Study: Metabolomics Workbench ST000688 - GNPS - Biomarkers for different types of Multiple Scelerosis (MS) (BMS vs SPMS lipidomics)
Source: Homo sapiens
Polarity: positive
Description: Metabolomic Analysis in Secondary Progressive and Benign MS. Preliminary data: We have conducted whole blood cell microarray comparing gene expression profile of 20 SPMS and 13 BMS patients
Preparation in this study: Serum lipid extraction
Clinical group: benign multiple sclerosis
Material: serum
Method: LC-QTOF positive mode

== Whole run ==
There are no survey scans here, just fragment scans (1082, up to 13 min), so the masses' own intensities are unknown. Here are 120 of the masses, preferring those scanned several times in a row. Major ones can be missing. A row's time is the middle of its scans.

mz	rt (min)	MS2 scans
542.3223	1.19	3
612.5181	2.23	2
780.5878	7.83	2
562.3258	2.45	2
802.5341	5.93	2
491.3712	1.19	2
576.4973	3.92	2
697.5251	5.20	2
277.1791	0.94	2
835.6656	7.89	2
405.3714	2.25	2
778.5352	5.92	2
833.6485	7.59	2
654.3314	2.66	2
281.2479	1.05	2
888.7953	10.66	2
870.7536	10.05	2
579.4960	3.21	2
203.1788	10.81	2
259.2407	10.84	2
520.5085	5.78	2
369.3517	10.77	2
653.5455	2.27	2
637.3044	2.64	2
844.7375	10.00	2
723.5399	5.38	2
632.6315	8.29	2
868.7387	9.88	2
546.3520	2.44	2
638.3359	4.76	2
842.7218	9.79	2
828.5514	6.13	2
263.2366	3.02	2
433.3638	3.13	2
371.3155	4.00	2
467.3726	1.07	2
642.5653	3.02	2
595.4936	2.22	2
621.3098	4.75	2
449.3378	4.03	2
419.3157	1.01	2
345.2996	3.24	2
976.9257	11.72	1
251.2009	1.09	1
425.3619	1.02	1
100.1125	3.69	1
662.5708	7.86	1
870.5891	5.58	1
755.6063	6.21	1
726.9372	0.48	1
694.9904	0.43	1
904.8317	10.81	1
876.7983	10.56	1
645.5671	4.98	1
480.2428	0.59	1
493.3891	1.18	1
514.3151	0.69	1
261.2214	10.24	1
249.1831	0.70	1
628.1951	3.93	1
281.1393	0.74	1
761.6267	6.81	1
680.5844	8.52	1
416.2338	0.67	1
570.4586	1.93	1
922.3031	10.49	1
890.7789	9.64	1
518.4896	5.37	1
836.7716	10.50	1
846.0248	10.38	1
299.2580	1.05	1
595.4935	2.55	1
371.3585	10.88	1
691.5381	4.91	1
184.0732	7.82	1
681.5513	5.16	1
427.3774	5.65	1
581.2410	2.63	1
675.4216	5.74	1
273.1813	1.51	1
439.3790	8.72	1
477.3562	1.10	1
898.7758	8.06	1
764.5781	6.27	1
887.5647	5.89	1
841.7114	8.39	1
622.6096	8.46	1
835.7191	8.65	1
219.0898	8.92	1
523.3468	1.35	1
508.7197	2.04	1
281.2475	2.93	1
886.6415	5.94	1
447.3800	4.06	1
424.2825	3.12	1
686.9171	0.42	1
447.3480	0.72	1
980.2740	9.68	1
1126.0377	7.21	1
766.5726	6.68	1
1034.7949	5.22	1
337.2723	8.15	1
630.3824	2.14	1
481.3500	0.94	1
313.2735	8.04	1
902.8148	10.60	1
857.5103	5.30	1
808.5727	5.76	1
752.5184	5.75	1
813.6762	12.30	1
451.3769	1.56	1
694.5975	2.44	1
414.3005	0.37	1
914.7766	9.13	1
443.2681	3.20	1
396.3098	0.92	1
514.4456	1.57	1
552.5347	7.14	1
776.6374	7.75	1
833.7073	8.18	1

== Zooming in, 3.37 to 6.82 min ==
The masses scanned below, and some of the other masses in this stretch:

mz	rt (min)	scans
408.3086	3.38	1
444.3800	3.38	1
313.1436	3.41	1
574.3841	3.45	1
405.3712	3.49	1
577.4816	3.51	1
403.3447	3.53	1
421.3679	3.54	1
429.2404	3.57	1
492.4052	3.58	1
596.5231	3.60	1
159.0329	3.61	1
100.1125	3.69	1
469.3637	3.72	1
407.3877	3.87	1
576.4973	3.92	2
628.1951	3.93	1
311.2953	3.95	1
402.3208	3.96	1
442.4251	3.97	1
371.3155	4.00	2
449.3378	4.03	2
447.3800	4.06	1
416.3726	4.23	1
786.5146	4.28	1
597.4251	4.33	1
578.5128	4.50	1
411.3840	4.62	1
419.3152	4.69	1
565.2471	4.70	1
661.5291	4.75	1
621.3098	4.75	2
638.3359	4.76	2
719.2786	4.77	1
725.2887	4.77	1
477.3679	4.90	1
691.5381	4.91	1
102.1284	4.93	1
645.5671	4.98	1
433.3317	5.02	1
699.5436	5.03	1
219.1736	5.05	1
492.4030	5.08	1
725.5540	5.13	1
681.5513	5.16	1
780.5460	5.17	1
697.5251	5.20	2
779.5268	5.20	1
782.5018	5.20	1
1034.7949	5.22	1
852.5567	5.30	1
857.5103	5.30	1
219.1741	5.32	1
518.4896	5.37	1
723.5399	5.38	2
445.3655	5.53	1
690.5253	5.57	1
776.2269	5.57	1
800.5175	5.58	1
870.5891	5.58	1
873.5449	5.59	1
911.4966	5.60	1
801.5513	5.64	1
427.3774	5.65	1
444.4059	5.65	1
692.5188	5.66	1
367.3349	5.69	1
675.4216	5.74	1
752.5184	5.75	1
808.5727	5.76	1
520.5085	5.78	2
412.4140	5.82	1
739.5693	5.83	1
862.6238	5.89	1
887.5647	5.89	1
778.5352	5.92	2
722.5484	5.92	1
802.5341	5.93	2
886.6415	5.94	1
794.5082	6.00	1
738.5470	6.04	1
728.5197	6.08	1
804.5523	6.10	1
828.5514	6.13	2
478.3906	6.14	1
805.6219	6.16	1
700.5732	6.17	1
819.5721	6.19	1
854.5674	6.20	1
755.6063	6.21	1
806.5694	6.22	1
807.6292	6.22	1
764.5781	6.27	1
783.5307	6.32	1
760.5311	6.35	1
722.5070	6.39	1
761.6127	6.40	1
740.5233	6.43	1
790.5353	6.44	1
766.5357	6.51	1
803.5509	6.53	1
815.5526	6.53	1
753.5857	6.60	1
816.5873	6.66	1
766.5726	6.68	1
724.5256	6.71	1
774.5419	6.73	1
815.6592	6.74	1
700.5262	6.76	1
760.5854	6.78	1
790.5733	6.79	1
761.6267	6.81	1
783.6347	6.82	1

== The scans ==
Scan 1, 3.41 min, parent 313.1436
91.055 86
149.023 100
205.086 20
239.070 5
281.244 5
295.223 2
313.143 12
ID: Tentatively Benzyl butyl phthalate, CCCCOC(=O)c1ccccc1C(=O)OCc1ccccc1 or a related isomer (C19H20O4, [M+H]+). (p = 0.58).
Peak assignments: m/z 313.143 C19H21O4+ precursor; m/z 239.070 C15H11O3+ (C4H10O lost); m/z 205.086 C12H13O3+; m/z 149.023 C8H5O3+; m/z 91.055 C7H7+

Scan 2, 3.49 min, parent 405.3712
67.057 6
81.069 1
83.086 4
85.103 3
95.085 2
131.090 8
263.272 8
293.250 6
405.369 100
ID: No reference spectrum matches. No formula scored well. Fragments with one fitting formula: 95.085 C7H11+, 83.086 C6H11+, 81.069 C6H9+.

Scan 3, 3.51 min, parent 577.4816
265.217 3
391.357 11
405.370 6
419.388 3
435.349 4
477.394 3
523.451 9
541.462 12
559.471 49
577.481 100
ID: Tentative composition C36H65O5+. (p = 0.56).
Peak assignments: m/z 577.481 C36H65O5+ precursor; m/z 559.471 C36H63O4+ (H2O lost); m/z 541.462 C36H61O3+ (2 H2O lost); m/z 523.451 C36H59O2+ (3 H2O lost); m/z 477.394 C30H53O4+; m/z 435.349 C27H47O4+; m/z 419.388 C28H51O2+; m/z 405.370 C27H49O2+; m/z 391.357 C26H47O2+; m/z 265.217 C17H29O2+

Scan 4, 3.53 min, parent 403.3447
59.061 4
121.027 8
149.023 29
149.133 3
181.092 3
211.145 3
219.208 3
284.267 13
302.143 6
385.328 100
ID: Ion C23H47O5+, likely [M+H]+ of C23H46O5; structure open. This scan alone may not settle the call. (p = 0.84).
Candidates for C23H46O5 [M+H]+, with the chance of each: [3-hydroxy-2,2-bis(hydroxymethyl)propyl] octadecanoate, CCCCCCCCCCCCCCCCCC(=O)OCC(CO)(CO)CO 0.13; CC(CCC(C(=O)OCC(CO)(CO)CO)C(C)CC(C)(C)C)CC(C)(C)C 0.03; something else 0.84
Peak assignments: m/z 385.328 C23H45O4+ (H2O lost)

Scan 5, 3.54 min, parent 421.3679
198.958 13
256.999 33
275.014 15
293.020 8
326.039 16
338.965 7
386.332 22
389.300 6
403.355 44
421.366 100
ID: Tentative composition C27H49O3+.

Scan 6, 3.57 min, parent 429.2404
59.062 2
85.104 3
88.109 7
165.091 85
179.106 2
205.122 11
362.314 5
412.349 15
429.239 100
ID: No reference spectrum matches. Ranked ion formulas (unconfirmed): C22H38O6P+ 0.18.

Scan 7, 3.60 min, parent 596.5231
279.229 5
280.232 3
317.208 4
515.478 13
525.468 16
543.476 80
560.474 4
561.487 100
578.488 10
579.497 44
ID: Tentative composition C36H70NO5+. (p = 0.76).
Peak assignments: m/z 579.497 C36H67O5+ (NH3 lost); m/z 561.487 C36H65O4+ (H2O + NH3 lost); m/z 543.476 C36H63O3+ (2 H2O + NH3 lost); m/z 525.468 C36H61O2+; m/z 515.478 C35H63O2+

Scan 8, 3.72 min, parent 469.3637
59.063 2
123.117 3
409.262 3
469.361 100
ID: Tentative composition C29H50NaO3+. This ion alone may not settle the call.

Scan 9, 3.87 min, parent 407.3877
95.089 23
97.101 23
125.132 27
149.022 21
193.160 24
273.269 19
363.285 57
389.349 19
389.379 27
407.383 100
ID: Tentative composition C27H51O2+.

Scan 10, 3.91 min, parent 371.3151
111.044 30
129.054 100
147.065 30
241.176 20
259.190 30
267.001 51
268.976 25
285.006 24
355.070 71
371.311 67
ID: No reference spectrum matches. No formula scored well.

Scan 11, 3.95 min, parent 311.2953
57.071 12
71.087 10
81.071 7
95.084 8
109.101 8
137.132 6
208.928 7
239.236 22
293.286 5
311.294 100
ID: Ion formula C20H39O2+; adduct and structure open. (p = 0.99).
Peak assignments: m/z 311.294 C20H39O2+ precursor; m/z 293.286 C20H37O+ (H2O lost); m/z 239.236 C16H31O+ (C4H8O lost); m/z 137.132 C10H17+; m/z 109.101 C8H13+; m/z 57.071 C4H9+

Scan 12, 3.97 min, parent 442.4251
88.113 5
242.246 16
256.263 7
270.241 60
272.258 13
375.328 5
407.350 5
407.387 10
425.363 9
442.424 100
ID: Tentative composition C27H56NO3+. (p = 0.87).
Peak assignments: m/z 442.424 C27H56NO3+ precursor; m/z 407.387 C27H51O2+ (H2O + NH3 lost); m/z 272.258 C16H34NO2+; m/z 270.241 C16H32NO2+; m/z 256.263 C16H34NO+; m/z 242.246 C15H32NO+; m/z 88.113 C5H14N+

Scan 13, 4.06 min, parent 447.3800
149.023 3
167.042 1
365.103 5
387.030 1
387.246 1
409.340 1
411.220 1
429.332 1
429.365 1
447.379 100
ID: Tentative composition C29H51O3+. This scan alone may not settle the call.

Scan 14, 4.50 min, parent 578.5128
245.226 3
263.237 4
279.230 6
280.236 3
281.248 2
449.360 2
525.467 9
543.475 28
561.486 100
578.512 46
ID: Tentative composition C36H68NO4+. (p = 0.87). Likely class: Fatty Acyls.
Peak assignments: m/z 578.512 C36H68NO4+ precursor; m/z 561.486 C36H65O4+ (NH3 lost); m/z 543.475 C36H63O3+ (H2O + NH3 lost); m/z 525.467 C36H61O2+ (2 H2O + NH3 lost); m/z 279.230 C18H31O2+

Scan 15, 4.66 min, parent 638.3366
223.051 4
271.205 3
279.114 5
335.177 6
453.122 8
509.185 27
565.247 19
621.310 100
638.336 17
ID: Tentative composition C33H54NO7P2+. (p = 0.59).
Candidates for C33H50O7P2 [M+NH4]+, with the chance of each: CC(C)(C)c1ccc(OP2OCC3(CO2)COP(=O)(Oc2ccc(C(C)(C)C)cc2C(C)(C)C)OC3)c(C(C)(C)C)c1 0.39; something else 0.61
Peak assignments: m/z 638.336 C33H54NO7P2+ precursor; m/z 621.310 C33H51O7P2+ (NH3 lost); m/z 565.247 C29H43O7P2+ (C4H11N lost); m/z 509.185 C25H35O7P2+; m/z 453.122 C21H27O7P2+; m/z 279.114 C15H20O3P+

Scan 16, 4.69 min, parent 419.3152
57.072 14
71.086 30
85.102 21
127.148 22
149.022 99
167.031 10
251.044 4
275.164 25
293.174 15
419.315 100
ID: Likely Diisononyl phthalate, CC(C)CCCCCCOC(=O)c1ccccc1C(=O)OCCCCCCC(C)C or a close isomer (C26H42O4, [M+H]+). (p = 0.76).
Peak assignments: m/z 419.315 C26H43O4+ precursor; m/z 293.174 C17H25O4+; m/z 275.164 C17H23O3+; m/z 149.022 C8H5O3+; m/z 127.148 C9H19+; m/z 85.102 C6H13+; m/z 71.086 C5H11+

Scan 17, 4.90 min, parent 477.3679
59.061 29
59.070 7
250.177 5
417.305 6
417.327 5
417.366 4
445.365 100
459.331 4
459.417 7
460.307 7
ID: Tentative composition C28H49N2O4+. This ion alone may not settle the call.

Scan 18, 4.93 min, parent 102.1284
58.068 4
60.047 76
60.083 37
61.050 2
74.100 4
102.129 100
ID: Tentative composition C6H16N+.

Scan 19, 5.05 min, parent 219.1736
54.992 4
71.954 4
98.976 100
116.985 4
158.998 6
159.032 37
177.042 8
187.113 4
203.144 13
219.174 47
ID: Tentative composition C15H23O+. This spectrum alone may not be enough to confirm it. Much of the strong signal is not assigned to this ion.

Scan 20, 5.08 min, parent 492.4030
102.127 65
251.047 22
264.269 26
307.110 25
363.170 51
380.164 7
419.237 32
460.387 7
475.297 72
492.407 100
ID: Tentative composition C30H54NO4+. This spectrum alone may not be enough to confirm it.

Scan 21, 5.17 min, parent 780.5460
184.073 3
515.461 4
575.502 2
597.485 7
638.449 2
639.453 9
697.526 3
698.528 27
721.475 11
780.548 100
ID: Tentative composition C42H80NNaO8P+. This ion alone may not settle the call. (p = 0.71).
Peak assignments: m/z 780.548 C42H80NNaO8P+ precursor; m/z 721.475 C39H71NaO8P+ (C3H9N lost); m/z 639.453 C40H64O4P+

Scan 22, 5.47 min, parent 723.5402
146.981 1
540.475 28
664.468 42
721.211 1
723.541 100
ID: A weak lead: SM 34:2;O2, C39H77N2O6P, [M+Na]+. (p = 0.55).
Peak assignments: m/z 723.541 C39H77N2NaO6P+ precursor; m/z 664.468 C36H68NNaO6P+ (C3H9N lost)

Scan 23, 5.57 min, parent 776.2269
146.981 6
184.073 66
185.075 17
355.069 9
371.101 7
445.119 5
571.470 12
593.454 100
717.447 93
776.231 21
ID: Likely siloxane background ion. This scan alone may not settle the call. (p = 0.93)

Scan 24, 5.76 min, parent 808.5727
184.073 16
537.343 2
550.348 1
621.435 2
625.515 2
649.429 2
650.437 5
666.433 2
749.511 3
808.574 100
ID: Tentative composition C42H83NO11P+. (p = 0.59).
Candidates for C42H82NO11P [M+H]+, with the chance of each: CCCCCCCCCCCCCCCC(=O)OCC(COP(=O)([O-])OCC[N+](C)(C)C)OC(=O)CCCCCCCC1OOC(CCCCCCCC)O1 0.33; CCCCCCCCCCCCCCCC(=O)OCC(COP(=O)(O)OCCN(C)CC)OC(=O)CCCCCCCC1OOC(CCCCCCCC)O1 0.03; something else 0.64
Peak assignments: m/z 808.574 C42H83NO11P+ precursor; m/z 666.433 C33H65NO10P+; m/z 650.437 C33H65NO9P+; m/z 550.348 C27H53NO8P+; m/z 184.073 C5H15NO4P+

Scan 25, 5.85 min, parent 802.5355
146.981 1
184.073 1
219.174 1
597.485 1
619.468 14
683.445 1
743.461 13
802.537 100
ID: Likely the lipid PC 36:5 (C44H78NO8P, [M+Na]+). (p = 0.86).
Peak assignments: m/z 802.537 C44H78NNaO8P+ precursor; m/z 743.461 C41H69NaO8P+ (C3H9N lost); m/z 219.174 C15H23O+; m/z 146.981 C2H5NaO4P+

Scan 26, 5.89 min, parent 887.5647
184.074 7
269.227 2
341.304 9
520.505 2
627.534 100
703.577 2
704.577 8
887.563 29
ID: A weak lead: PI 38:4, C47H83O13P, [M+H]+. (p = 0.59).
Peak assignments: m/z 887.563 C47H84O13P+ precursor; m/z 627.534 C41H71O4+; m/z 341.304 C21H41O3+

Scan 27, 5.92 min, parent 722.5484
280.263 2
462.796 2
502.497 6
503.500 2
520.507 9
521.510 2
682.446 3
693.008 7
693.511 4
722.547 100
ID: Likely the lipid PC O-34:4 (C42H78NO7P, [M+H-H2O]+). This scan alone may not settle the call. (p = 0.75).
Peak assignments: m/z 722.547 C42H77NO6P+ precursor; m/z 693.511 C40H72NO6P+•; m/z 520.507 C34H66NO2+; m/z 502.497 C34H64NO+; m/z 280.263 C18H34NO+

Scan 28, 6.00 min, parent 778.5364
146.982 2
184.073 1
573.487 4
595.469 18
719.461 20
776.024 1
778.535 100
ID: Tentative composition C42H78NNaO8P+. (p = 0.51).
Peak assignments: m/z 778.535 C42H78NNaO8P+ precursor; m/z 719.461 C39H69NaO8P+ (C3H9N lost); m/z 146.982 C2H5NaO4P+

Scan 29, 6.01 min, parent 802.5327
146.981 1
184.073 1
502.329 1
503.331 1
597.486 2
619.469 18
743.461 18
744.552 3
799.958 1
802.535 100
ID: Likely the lipid PC 36:5 (C44H78NO8P, [M+Na]+). (p = 0.86).
Peak assignments: m/z 802.535 C44H78NNaO8P+ precursor; m/z 743.461 C41H69NaO8P+ (C3H9N lost); m/z 146.981 C2H5NaO4P+

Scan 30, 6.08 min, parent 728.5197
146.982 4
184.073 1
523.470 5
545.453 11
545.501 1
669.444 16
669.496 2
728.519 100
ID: Ion C38H76NNaO8P+, likely [M+Na]+ of C38H76NO8P; structure open. (p = 0.74).
Peak assignments: m/z 728.519 C38H76NNaO8P+ precursor; m/z 669.444 C35H67NaO8P+ (C3H9N lost); m/z 146.982 C2H5NaO4P+

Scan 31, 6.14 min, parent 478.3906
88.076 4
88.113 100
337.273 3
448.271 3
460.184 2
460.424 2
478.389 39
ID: Tentative composition C29H52NO4+. (p = 0.87).
Peak assignments: m/z 478.389 C29H52NO4+ precursor; m/z 88.113 C5H14N+; m/z 88.076 C4H10NO+

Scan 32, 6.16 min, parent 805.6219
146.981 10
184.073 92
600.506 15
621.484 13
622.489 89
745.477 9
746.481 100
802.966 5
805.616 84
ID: Ion formula C47H86N2O6P+; adduct and structure open. This scan alone may not settle the call.

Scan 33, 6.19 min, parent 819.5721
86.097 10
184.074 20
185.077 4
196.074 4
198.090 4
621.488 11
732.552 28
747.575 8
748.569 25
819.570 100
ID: Tentative composition C45H82NNaO8P+. What was isolated is the M+1 isotope of that ion.

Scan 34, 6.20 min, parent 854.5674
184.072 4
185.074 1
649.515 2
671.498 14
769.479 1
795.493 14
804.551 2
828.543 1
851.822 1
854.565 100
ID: Ion C48H82NNaO8P+, likely [M+Na]+ of C48H82NO8P; structure open. (p = 0.89). Likely class: Glycerophospholipids.
Peak assignments: m/z 854.565 C48H82NNaO8P+ precursor; m/z 795.493 C45H73NaO8P+ (C3H9N lost); m/z 769.479 C43H71NaO8P+ (C5H11N lost)

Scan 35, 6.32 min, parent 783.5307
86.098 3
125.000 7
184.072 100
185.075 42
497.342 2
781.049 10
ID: Likely the lipid PC 34:6;O (C42H72NO9P, [M+NH4]+). (p = 0.74).
Peak assignments: m/z 184.072 C5H15NO4P+; m/z 125.000 C2H6O4P+

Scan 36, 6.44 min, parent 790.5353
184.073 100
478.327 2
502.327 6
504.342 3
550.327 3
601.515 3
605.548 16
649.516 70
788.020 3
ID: Tentative composition C45H77NO8P+. (p = 0.89). Likely class: Glycerophospholipids.
Peak assignments: m/z 605.548 C39H73O4+; m/z 502.327 C26H49NO6P+; m/z 184.073 C5H15NO4P+

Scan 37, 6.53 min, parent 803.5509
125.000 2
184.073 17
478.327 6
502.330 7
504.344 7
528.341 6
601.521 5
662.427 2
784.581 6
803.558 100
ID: Tentative composition C40H81N2NaO10P+. This ion alone may not settle the call. (p = 0.53).
Peak assignments: m/z 803.558 C40H81N2NaO10P+ precursor; m/z 528.341 C26H52NNaO6P+

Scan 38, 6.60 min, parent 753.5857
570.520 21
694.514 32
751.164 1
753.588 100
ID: Ion C41H83N2NaO6P+, likely [M+Na]+ of C41H83N2O6P; structure open. (p = 0.86). Likely class: Sphingolipids.
Peak assignments: m/z 753.588 C41H83N2NaO6P+ precursor; m/z 694.514 C38H74NNaO6P+ (C3H9N lost)

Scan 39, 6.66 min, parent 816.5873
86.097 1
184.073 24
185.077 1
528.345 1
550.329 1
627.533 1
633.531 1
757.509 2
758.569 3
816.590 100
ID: Tentative composition C46H84NNaO7P+. (p = 0.85). Likely class: Glycerophospholipids.
Peak assignments: m/z 816.590 C46H84NNaO7P+ precursor; m/z 757.509 C43H75NaO7P+ (C3H9N lost)

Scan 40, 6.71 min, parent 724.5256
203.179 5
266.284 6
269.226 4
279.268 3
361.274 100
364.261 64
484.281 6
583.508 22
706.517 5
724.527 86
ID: A weak lead: PE O-36:5, C41H74NO7P, [M+H]+. (p = 0.59).
Peak assignments: m/z 724.527 C41H75NO7P+ precursor; m/z 706.517 C41H73NO6P+ (H2O lost); m/z 583.508 C39H67O3+; m/z 484.281 C25H43NO6P+; m/z 361.274 C23H37O3+; m/z 269.226 C20H29+; m/z 266.284 C18H36N+; m/z 203.179 C15H23+

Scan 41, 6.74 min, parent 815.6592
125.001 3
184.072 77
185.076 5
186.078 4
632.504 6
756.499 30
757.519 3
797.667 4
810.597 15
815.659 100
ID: Ion C46H92N2O7P+, likely [M+NH4]+ of C46H88NO7P; structure open. This scan alone may not settle the call. (p = 0.79).
Peak assignments: m/z 815.659 C46H92N2O7P+ precursor; m/z 632.504 C35H71NO6P+; m/z 184.072 C5H15NO4P+; m/z 125.001 C2H6O4P+

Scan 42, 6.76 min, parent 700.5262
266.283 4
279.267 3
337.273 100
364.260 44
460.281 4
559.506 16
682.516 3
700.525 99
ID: A weak lead: PE O-34:3, C39H74NO7P, [M+H]+. (p = 0.58).
Peak assignments: m/z 700.525 C39H75NO7P+ precursor; m/z 559.506 C37H67O3+; m/z 337.273 C21H37O3+

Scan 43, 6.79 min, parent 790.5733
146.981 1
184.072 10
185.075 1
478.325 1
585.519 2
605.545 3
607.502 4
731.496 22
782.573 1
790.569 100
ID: Likely the lipid PC O-38:7 (C46H80NO7P, [M+H]+). (p = 0.81).
Peak assignments: m/z 790.569 C46H81NO7P+ precursor; m/z 731.496 C43H72O7P+ (C3H9N lost); m/z 184.072 C5H15NO4P+

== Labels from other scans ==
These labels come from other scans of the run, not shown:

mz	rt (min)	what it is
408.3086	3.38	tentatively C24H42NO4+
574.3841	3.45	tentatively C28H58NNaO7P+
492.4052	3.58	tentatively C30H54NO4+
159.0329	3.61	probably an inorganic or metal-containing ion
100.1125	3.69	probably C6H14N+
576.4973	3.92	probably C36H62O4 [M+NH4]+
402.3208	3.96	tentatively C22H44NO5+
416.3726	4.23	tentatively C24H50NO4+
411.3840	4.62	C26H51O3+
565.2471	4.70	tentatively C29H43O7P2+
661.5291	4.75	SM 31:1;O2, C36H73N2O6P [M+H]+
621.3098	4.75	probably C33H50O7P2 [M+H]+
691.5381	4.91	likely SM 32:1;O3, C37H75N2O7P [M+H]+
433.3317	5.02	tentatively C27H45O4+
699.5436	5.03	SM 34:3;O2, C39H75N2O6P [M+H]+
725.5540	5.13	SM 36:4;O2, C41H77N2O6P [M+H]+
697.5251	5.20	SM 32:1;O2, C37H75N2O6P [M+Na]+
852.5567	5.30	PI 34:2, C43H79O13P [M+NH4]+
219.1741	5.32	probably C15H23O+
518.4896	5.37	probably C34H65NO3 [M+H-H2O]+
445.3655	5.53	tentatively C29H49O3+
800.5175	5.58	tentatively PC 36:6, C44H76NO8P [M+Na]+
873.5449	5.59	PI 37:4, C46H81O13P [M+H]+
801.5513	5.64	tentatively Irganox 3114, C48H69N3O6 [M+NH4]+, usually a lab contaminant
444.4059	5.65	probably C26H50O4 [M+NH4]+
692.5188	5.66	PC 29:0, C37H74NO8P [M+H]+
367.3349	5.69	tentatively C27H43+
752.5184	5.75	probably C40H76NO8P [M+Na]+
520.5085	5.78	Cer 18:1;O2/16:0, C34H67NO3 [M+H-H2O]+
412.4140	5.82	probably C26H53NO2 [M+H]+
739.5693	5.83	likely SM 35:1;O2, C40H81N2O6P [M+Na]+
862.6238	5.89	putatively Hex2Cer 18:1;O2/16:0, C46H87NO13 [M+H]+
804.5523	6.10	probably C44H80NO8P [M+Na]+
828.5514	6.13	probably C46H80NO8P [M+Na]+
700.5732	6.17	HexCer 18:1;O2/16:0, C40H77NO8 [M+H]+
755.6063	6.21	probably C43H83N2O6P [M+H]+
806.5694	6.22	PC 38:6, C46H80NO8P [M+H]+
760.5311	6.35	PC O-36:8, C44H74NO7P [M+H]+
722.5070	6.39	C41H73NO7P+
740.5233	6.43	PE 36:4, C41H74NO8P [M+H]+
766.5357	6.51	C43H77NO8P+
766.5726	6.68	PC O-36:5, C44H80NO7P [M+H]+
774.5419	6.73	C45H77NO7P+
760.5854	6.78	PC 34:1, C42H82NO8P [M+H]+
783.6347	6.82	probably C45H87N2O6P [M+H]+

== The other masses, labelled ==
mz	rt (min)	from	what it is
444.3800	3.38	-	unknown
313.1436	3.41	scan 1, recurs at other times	tentatively Benzyl butyl phthalate or an isomer, C19H20O4 [M+H]+, usually a lab contaminant (perhaps background, or a peak's tail)
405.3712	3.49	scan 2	unknown
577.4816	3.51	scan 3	tentatively C36H65O5+
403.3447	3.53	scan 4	probably C23H46O5 [M+H]+
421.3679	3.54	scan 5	tentatively C27H49O3+
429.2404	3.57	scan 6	unknown
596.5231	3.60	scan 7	tentatively C36H70NO5+
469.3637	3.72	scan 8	tentatively C29H50NaO3+
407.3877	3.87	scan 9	tentatively C27H51O2+
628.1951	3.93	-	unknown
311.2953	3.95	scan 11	C20H39O2+
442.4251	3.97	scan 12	tentatively C27H56NO3+
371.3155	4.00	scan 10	unknown
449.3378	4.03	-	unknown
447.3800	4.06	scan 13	tentatively C29H51O3+
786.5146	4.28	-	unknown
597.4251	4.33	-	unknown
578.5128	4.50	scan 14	tentatively C36H68NO4+
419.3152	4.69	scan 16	likely Diisononyl phthalate or an isomer, C26H42O4 [M+H]+, usually a lab contaminant
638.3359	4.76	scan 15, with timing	probably [M+NH4]+ of the molecule that gives 621.3098 (C33H50O7P2)
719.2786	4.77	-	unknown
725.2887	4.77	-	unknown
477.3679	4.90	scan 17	tentatively C28H49N2O4+
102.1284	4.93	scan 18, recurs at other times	tentatively C6H16N+ (perhaps background, or a peak's tail)
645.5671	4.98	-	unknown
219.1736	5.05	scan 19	tentatively C15H23O+ (the spectrum may be mixed)
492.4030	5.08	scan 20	tentatively C30H54NO4+
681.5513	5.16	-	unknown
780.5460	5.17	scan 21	tentatively C42H80NNaO8P+
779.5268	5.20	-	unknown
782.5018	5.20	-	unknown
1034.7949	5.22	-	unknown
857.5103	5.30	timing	probably [M+Na]+ of the molecule that gives 852.5567 (PI 34:2)
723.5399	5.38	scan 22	tentatively SM 34:2;O2, C39H77N2O6P [M+Na]+
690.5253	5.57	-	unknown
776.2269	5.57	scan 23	probably a siloxane background ion
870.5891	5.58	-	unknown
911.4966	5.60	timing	probably [M+K]+ of the molecule that gives 873.5449 (PI 37:4)
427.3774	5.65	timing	probably [M+H]+ of the molecule that gives 444.4059 (C26H50O4)
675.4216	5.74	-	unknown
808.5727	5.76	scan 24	tentatively C42H83NO11P+
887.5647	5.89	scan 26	tentatively PI 38:4, C47H83O13P [M+H]+
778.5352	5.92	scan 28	tentatively C42H78NNaO8P+
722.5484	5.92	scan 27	likely PC O-34:4, C42H78NO7P [M+H-H2O]+
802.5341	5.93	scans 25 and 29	likely PC 36:5, C44H78NO8P [M+Na]+
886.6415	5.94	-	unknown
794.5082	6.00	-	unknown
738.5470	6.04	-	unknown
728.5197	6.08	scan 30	probably C38H76NO8P [M+Na]+
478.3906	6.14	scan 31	tentatively C29H52NO4+
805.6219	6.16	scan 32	probably C47H86N2O6P+
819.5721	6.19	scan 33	perhaps an isotope peak of C45H82NNaO8P+
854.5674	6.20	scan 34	probably C48H82NO8P [M+Na]+
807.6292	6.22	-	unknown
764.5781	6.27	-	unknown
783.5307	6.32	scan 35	likely PC 34:6;O, C42H72NO9P [M+NH4]+
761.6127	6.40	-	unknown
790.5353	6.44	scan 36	tentatively C45H77NO8P+
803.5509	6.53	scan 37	tentatively C40H81N2NaO10P+
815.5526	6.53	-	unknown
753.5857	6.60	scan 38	probably C41H83N2O6P [M+Na]+
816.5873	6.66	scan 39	tentatively C46H84NNaO7P+
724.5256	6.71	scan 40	tentatively PE O-36:5, C41H74NO7P [M+H]+
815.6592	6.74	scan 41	probably C46H88NO7P [M+NH4]+
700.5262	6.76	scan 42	tentatively PE O-34:3, C39H74NO7P [M+H]+
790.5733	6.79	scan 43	likely PC O-38:7, C46H80NO7P [M+H]+
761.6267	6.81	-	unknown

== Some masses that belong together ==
- At 4.75 min, 2 masses probably come from one molecule, C33H50O7P2: 621.3098 [M+H]+ and 638.3359 [M+NH4]+.
- At 5.30 min, 2 masses probably come from one molecule, PI 34:2 (C43H79O13P): 852.5567 [M+NH4]+ and 857.5103 [M+Na]+.
- At 5.59 min, 2 masses probably come from one molecule, PI 37:4 (C46H81O13P): 873.5449 [M+H]+ and 911.4966 [M+K]+.
- At 5.65 min, 2 masses probably come from one molecule, C26H50O4: 444.4059 [M+NH4]+ and 427.3774 [M+H]+.